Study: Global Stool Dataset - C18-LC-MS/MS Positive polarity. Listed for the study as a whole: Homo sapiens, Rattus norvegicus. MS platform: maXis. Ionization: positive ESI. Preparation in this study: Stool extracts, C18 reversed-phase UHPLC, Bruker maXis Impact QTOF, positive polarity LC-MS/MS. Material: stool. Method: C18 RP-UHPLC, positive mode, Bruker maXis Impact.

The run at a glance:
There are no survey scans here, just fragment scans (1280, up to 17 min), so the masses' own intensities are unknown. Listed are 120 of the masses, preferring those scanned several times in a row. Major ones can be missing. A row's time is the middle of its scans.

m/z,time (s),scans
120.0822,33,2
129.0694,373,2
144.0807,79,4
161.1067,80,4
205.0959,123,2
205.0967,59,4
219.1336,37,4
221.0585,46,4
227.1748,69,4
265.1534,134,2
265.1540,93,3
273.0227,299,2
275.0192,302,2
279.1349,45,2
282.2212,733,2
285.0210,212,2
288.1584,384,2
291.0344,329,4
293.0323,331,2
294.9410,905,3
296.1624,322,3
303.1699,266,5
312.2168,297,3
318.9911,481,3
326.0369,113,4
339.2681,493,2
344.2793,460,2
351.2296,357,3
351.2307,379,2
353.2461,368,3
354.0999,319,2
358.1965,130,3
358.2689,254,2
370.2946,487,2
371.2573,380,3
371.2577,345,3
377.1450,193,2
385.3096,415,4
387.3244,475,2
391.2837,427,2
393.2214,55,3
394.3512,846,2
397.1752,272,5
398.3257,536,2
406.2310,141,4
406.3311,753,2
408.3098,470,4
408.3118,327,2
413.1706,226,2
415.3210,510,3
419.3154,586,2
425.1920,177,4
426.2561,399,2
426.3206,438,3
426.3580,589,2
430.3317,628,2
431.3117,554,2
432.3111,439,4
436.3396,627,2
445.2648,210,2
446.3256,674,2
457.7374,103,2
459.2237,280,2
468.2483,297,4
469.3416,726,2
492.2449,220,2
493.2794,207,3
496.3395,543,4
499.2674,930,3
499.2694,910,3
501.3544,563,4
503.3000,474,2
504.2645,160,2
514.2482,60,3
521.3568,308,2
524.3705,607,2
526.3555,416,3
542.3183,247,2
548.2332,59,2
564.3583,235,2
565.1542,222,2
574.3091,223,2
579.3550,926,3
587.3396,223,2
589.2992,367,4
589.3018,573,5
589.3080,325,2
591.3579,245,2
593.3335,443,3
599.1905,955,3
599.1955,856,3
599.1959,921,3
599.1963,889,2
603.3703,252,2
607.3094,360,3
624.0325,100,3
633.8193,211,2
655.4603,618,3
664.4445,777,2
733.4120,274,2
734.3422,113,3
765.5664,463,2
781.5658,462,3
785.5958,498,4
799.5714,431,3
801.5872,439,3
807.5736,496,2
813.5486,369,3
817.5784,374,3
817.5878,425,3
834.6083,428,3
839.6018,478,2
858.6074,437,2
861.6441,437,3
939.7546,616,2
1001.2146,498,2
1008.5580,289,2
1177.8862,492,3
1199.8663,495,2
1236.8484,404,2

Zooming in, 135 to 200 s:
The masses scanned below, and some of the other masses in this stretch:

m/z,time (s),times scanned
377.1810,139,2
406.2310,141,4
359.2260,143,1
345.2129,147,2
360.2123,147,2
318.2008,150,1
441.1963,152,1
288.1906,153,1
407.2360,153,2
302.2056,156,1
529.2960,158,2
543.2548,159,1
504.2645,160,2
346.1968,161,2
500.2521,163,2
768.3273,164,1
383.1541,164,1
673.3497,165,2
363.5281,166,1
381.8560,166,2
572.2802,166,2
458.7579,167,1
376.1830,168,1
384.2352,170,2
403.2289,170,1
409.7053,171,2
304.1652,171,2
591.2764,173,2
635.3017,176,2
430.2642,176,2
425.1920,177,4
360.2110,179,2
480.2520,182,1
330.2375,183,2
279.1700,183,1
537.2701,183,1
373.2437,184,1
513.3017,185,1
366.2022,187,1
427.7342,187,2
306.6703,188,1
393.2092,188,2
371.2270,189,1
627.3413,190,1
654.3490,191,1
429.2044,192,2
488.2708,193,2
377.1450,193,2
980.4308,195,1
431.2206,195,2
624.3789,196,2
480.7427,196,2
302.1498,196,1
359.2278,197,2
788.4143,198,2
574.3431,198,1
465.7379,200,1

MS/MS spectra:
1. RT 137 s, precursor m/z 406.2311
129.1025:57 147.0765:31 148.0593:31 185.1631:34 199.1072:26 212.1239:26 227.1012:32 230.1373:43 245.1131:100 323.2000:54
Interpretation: Fragments with one fitting formula: 129.1025 C6H13N2O+. No confident formula. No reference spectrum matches.

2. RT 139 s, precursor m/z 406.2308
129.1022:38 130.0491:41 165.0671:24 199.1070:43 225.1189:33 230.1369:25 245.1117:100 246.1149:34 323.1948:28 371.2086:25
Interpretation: Fragments with one fitting formula: 130.0491 C5H8NO3+, 129.1022 C6H13N2O+. No confident formula. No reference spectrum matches.

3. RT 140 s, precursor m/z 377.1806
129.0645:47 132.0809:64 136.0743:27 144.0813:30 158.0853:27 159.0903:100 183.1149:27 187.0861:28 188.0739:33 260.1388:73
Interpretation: Fragments with one fitting formula: 144.0813 C10H10N+, 132.0809 C9H10N+. No confident formula. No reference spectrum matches.

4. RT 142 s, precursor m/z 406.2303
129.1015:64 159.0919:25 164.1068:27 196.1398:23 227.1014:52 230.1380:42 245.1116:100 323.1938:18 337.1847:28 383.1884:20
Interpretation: No confident formula. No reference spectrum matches.

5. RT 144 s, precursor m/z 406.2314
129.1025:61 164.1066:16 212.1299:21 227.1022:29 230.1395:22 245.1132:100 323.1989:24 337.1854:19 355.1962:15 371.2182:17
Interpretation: Fragments with one fitting formula: 129.1025 C6H13N2O+. No confident formula. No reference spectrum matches.

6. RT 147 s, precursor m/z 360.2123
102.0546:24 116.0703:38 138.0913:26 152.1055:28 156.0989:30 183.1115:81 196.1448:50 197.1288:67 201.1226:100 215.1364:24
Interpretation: C16H30N3O6+; most likely C16H29N3O6 as [M+H]+. No structure assigned.
Fragment ions: 201.1226 C9H17N2O3+; 197.1288 C10H17N2O2+; 196.1448 C10H18N3O+; 183.1115 C9H15N2O2+; 138.0913 C8H12NO+; 116.0703 C5H10NO2+; 102.0546 C4H8NO2+

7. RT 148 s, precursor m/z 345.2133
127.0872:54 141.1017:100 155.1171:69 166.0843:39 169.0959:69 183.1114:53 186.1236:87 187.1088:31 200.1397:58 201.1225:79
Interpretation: C15H29N4O5+; most likely C15H28N4O5 as [M+H]+. No structure assigned.
Fragment ions: 201.1225 C9H17N2O3+; 200.1397 C9H18N3O2+; 187.1088 C11H13N3+•; 186.1236 C8H16N3O2+; 183.1114 C9H15N2O2+; 169.0959 C8H13N2O2+; 166.0843 C7H10N4O+•; 155.1171 C8H15N2O+; 141.1017 C7H13N2O+; 127.0872 C6H11N2O+

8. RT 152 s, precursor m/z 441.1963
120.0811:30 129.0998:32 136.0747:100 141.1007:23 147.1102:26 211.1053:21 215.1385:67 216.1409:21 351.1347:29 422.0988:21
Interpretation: Fragments with one fitting formula: 120.0811 C8H10N+. No confident formula. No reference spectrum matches.

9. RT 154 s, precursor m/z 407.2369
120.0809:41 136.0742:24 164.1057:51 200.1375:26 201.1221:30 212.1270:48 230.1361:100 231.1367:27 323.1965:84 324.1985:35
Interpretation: Fragments with one fitting formula: 120.0809 C8H10N+. No confident formula. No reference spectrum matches.

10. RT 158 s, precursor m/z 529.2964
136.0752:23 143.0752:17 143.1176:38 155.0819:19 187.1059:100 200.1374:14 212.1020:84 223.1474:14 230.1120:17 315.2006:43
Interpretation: No confident formula. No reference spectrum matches.

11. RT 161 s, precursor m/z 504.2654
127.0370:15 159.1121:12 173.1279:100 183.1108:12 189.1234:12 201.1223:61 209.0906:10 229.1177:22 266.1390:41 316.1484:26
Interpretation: Ion formula probably C21H38N5O9+.
Fragment ions: 316.1484 C13H22N3O6+; 229.1177 C10H17N2O4+; 209.0906 C10H13N2O3+; 201.1223 C9H17N2O3+; 189.1234 C8H17N2O3+; 183.1108 C7H13N5O+•; 173.1279 C8H17N2O2+; 159.1121 C7H15N2O2+; 127.0370 C4H5N3O2+•
Ranked candidates for C21H37N5O9 [M+H]+: CC(C)CC(NC(=O)CNC(=O)C(CC(=O)O)NC(=O)C(NC(=O)C(N)C(C)O)C(C)C)C(=O)O (in silico) (4%); CC(C)CC(NC(=O)C(N)C(C)C)C(=O)NC(CO)C(=O)NC(CCC(=O)O)C(=O)NCC(=O)O (4%); CCC(C)C(NC(=O)CNC(=O)C(CC(=O)O)NC(=O)C(CC(C)C)NC(=O)C(N)CO)C(=O)O (in silico) (3%); none of these (89%)

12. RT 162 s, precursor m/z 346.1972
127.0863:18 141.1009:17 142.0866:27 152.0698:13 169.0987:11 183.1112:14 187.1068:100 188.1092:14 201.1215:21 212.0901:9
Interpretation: Ion formula probably C15H28N3O6+.
Fragment ions: 212.0901 C10H14NO4+; 187.1068 C8H15N2O3+; 183.1112 C9H15N2O2+; 152.0698 C8H10NO2+; 142.0866 C7H12NO2+; 141.1009 C7H13N2O+; 127.0863 C6H11N2O+
Ranked candidates for C15H27N3O6 [M+H]+: Val-Asp-Ile, CCC(C)C(NC(=O)C(CC(=O)O)NC(=O)C(N)C(C)C)C(=O)O (16%); Leu-Asp-Val, CC(C)CC(N)C(=O)NC(CC(=O)O)C(=O)NC(C(=O)O)C(C)C (9%); Asp-Val-Leu, CC(C)CC(NC(=O)C(NC(=O)C(N)CC(=O)O)C(C)C)C(=O)O (8%); Ile-Asp-Val, CCC(C)C(N)C(=O)NC(CC(=O)O)C(=O)NC(C(=O)O)C(C)C (4%); Val-Asp-Leu, CC(C)CC(NC(=O)C(CC(=O)O)NC(=O)C(N)C(C)C)C(=O)O (4%); none of these (59%)

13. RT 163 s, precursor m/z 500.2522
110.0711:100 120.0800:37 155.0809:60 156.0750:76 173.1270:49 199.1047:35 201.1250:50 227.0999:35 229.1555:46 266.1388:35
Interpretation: Fragments with one fitting formula: 120.0800 C8H10N+. No confident formula. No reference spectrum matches.

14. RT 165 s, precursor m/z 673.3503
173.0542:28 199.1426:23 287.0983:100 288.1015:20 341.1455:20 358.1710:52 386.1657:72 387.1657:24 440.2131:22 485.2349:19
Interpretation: Ion formula probably C28H49N8O11+.
Fragment ions: 387.1657 C18H27O9+; 199.1426 C10H19N2O2+
Ranked candidates for C28H48N8O11 [M+H]+: CC(NC(=O)C(NC(=O)C(NC(=O)C(NC(=O)C(CC(N)=O)NC(=O)CNC(=O)C(N)CC(=O)O)C(C)C)C(C)C)C(C)C)C(=O)O (in silico) (15%); none of these (85%)

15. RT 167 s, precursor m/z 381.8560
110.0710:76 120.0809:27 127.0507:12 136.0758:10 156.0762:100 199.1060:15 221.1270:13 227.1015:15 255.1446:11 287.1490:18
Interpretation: Fragments with one fitting formula: 136.0758 C8H10NO+, 120.0809 C8H10N+. No confident formula. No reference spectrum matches.

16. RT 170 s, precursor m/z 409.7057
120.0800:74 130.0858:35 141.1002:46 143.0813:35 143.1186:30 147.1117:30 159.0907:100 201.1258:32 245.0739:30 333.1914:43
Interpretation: Fragments with one fitting formula: 159.0907 C10H11N2+, 147.1117 C6H15N2O2+, 143.1186 C7H15N2O+, 120.0800 C8H10N+. No confident formula. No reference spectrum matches.

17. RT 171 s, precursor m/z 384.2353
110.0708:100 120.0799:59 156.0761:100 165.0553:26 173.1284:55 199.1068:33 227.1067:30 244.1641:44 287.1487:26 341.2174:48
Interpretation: Fragments with one fitting formula: 120.0799 C8H10N+. No confident formula. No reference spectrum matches.

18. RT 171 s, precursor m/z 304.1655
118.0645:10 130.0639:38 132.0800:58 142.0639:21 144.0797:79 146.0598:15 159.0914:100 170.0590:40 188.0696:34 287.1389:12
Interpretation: Tentatively tryptophylvaline, CC(C)C(NC(=O)C(N)Cc1c[nH]c2ccccc12)C(=O)O or a related isomer (C16H21N3O3, [M+H]+). Class: Carboxylic acids and derivatives.
Fragment ions: 287.1389 C16H19N2O3+ (NH3 lost); 188.0696 C11H10NO2+; 170.0590 C11H8NO+; 159.0914 C10H11N2+; 146.0598 C9H8NO+; 144.0797 C10H10N+; 142.0639 C10H8N+; 132.0800 C9H10N+; 130.0639 C9H8N+; 118.0645 C8H8N+

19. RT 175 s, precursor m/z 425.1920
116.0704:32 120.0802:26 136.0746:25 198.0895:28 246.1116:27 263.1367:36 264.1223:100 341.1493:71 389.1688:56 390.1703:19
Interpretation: C20H29N2O8+; most likely C20H28N2O8 as [M+H]+. No structure assigned. Class: Carboxylic acids and derivatives.
Fragment ions: 389.1688 C20H25N2O6+ (2 H2O lost); 341.1493 C19H21N2O4+; 264.1223 C14H18NO4+; 263.1367 C14H19N2O3+; 246.1116 C14H16NO3+; 198.0895 C13H12NO+; 136.0746 C8H10NO+; 120.0802 C8H10N+; 116.0704 C5H10NO2+
Ranked candidates for C20H28N2O8 [M+H]+: O=C(CNC(Cc1ccccc1)C(=O)N1CCCC1C(=O)O)C(O)C(O)C(O)CO (in silico) (19%); O=C(O)C1CCCN1C(=O)C(Cc1ccccc1)NCC1(O)OC(CO)C(O)C1O (in silico) (4%); none of these (77%)

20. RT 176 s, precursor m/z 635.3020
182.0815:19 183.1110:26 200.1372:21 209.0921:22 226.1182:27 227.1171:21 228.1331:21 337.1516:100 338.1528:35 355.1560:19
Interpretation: Ion formula probably C29H43N6O10+.
Fragment ions: 355.1560 C10H23N6O8+; 228.1331 C10H18N3O3+; 227.1171 C14H15N2O+; 226.1182 C10H16N3O3+; 209.0921 C10H13N2O3+; 183.1110 C7H13N5O+•; 182.0815 C9H12NO3+
Ranked candidates for C29H42N6O10 [M+H]+: CC(C)C(NC(=O)C(CCC(N)=O)NC(=O)C1CCCN1C(=O)C(N)CCC(=O)O)C(=O)NC(Cc1ccc(O)cc1)C(=O)O (20%); none of these (80%)

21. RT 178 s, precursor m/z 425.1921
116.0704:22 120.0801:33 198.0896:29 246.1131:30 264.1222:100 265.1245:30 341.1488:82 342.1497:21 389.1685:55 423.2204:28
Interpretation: C20H29N2O8+; most likely C20H28N2O8 as [M+H]+. No structure assigned. Class: Carboxylic acids and derivatives.
Fragment ions: 389.1685 C20H25N2O6+ (2 H2O lost); 341.1488 C19H21N2O4+; 264.1222 C14H18NO4+; 246.1131 C14H16NO3+; 198.0896 C13H12NO+; 120.0801 C8H10N+; 116.0704 C5H10NO2+
Ranked candidates for C20H28N2O8 [M+H]+: O=C(CNC(Cc1ccccc1)C(=O)N1CCCC1C(=O)O)C(O)C(O)C(O)CO (in silico) (19%); O=C(O)C1CCCN1C(=O)C(Cc1ccccc1)NCC1(O)OC(CO)C(O)C1O (in silico) (4%); none of these (77%)

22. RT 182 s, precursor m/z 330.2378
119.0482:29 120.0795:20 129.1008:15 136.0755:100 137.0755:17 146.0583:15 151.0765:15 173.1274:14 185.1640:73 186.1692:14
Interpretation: Ion formula probably C16H32N3O4+. This scan alone may not settle the call.
Fragment ions: 185.1640 C10H21N2O+; 173.1274 C8H17N2O2+; 136.0755 C8H10NO+; 129.1008 C6H13N2O+; 120.0795 C8H10N+; 119.0482 C8H7O+
Ranked candidates for C16H31N3O4 [M+H]+: Val-Val-Ile, CCC(C)C(NC(=O)C(NC(=O)C(N)C(C)C)C(C)C)C(=O)O (24%); COC(=O)C(NC(=O)C(NC(=O)C(N)C(C)C)C(C)C)C(C)C (3%); none of these (73%)

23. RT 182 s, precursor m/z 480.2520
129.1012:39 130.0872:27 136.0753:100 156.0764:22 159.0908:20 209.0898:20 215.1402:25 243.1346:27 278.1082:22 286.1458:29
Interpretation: Fragments with one fitting formula: 159.0908 C10H11N2+. No confident formula. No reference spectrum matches.

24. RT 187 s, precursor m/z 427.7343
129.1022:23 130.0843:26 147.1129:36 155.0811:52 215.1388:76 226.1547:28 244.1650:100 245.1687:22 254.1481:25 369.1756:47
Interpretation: Fragments with one fitting formula: 129.1022 C6H13N2O+. No confident formula. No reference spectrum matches.

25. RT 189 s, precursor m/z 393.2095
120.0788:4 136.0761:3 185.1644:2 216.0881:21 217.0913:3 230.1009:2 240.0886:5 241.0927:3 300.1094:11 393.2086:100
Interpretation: Ion formula probably C16H34NaO9+. This ion alone may not settle the call.

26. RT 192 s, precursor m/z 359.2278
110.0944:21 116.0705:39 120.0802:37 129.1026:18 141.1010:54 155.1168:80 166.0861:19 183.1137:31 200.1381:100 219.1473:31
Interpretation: Tentatively Asn-Ile-Leu, CCC(C)C(NC(=O)C(N)CC(N)=O)C(=O)NC(CC(C)C)C(=O)O or a related isomer (C16H30N4O5, [M+H]+). This scan alone may not settle the call.
Fragment ions: 219.1473 C13H19N2O+; 200.1381 C9H18N3O2+; 166.0861 C9H12NO2+; 155.1168 C8H15N2O+; 141.1010 C7H13N2O+; 129.1026 C6H13N2O+; 120.0802 C8H10N+; 116.0705 C5H10NO2+

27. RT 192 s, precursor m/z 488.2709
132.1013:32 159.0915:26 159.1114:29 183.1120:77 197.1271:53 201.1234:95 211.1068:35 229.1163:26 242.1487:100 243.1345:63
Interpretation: C21H38N5O8+; most likely C21H37N5O8 as [M+H]+. No structure assigned.
Fragment ions: 243.1345 C11H19N2O4+; 242.1487 C11H20N3O3+; 211.1068 C10H15N2O3+; 201.1234 C9H17N2O3+; 197.1271 C10H17N2O2+; 183.1120 C9H15N2O2+; 159.0915 C10H11N2+; 132.1013 C6H14NO2+

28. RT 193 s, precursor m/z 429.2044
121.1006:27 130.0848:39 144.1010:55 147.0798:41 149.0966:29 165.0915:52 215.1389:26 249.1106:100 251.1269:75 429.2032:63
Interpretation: Fragments with one fitting formula: 165.0915 C10H13O2+, 149.0966 C10H13O+, 121.1006 C9H13+. No confident formula. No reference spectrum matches.

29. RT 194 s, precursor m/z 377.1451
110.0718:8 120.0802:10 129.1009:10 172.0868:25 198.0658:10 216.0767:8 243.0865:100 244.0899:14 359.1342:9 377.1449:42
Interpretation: Likely Riboflavin, Cc1cc2nc3c(=O)[nH]c(=O)nc-3n(CC(O)C(O)C(O)CO)c2cc1C (C17H20N4O6, [M+H]+). Class: Pteridines and derivatives.
Fragment ions: 377.1449 precursor; 359.1342 C17H19N4O5+ (H2O lost); 216.0767 C11H10N3O2+; 198.0658 C11H8N3O+; 172.0868 C10H10N3+; 129.1009 C6H13N2O+; 120.0802 C8H10N+; 110.0718 C5H8N3+
Ranked candidates for C17H20N4O6 [M+H]+: Riboflavin, Cc1cc2nc3c(=O)[nH]c(=O)nc-3n(CC(O)C(O)C(O)CO)c2cc1C (88%); none of these (12%)

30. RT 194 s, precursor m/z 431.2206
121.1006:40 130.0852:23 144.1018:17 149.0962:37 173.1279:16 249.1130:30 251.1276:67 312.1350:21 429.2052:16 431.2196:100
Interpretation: Fragments with one fitting formula: 149.0962 C10H13O+, 144.1018 C7H14NO2+, 121.1006 C9H13+. No confident formula. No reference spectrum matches.

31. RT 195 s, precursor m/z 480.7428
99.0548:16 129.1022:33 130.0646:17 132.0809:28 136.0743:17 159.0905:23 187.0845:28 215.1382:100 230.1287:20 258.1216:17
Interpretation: Fragments with one fitting formula: 132.0809 C9H10N+, 130.0646 C9H8N+, 129.1022 C6H13N2O+, 99.0548 C4H7N2O+. No confident formula. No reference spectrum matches.

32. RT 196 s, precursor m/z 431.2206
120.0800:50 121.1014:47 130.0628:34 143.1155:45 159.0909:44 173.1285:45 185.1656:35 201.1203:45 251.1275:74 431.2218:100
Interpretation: Fragments with one fitting formula: 159.0909 C10H11N2+, 121.1014 C9H13+, 120.0800 C8H10N+. Candidate ion formulas, none certain: C19H32N6NaO2S+, score 0.13. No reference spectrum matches.

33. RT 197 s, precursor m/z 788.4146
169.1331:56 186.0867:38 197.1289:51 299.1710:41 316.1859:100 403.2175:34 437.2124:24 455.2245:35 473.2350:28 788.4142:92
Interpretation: Ion formula probably C33H58N9O13+.
Fragment ions: 788.4142 precursor; 197.1289 C10H17N2O2+; 186.0867 C7H12N3O3+; 169.1331 C9H17N2O+

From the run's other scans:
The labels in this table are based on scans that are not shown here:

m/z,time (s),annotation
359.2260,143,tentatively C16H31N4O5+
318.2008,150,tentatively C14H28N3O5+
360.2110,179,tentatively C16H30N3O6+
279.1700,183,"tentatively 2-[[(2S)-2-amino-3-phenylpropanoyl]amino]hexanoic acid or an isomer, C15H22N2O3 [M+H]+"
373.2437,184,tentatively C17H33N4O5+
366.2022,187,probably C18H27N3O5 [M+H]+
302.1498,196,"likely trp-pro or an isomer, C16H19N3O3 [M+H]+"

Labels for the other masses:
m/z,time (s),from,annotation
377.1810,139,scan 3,unknown
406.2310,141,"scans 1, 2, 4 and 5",unknown
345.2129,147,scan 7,probably C15H28N4O5 [M+H]+
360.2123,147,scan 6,probably C16H29N3O6 [M+H]+
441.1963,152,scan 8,unknown
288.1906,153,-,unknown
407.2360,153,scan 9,unknown
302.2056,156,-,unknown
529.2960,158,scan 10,unknown
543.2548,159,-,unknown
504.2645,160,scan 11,tentatively C21H38N5O9+
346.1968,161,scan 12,tentatively C15H28N3O6+
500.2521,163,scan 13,unknown
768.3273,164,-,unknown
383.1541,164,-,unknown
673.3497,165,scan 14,tentatively C28H49N8O11+
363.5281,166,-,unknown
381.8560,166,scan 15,unknown
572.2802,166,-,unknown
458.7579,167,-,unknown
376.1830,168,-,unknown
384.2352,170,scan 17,unknown
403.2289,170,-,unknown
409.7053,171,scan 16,unknown
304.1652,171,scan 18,"tentatively tryptophylvaline or an isomer, C16H21N3O3 [M+H]+"
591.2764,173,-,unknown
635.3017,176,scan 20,tentatively C29H43N6O10+
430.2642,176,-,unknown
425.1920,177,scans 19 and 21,probably C20H28N2O8 [M+H]+
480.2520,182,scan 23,unknown
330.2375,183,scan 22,tentatively C16H32N3O4+
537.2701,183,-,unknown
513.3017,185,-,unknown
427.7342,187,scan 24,unknown
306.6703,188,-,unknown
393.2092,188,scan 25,tentatively C16H34NaO9+
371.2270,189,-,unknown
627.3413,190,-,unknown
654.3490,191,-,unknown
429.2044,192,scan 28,unknown
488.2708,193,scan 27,probably C21H37N5O8 [M+H]+
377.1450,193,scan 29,"likely Riboflavin, C17H20N4O6 [M+H]+"
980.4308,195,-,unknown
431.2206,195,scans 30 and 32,unknown
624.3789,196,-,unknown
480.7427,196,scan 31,unknown
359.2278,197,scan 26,"tentatively Asn-Ile-Leu or an isomer, C16H30N4O5 [M+H]+"
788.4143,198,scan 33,tentatively C33H58N9O13+
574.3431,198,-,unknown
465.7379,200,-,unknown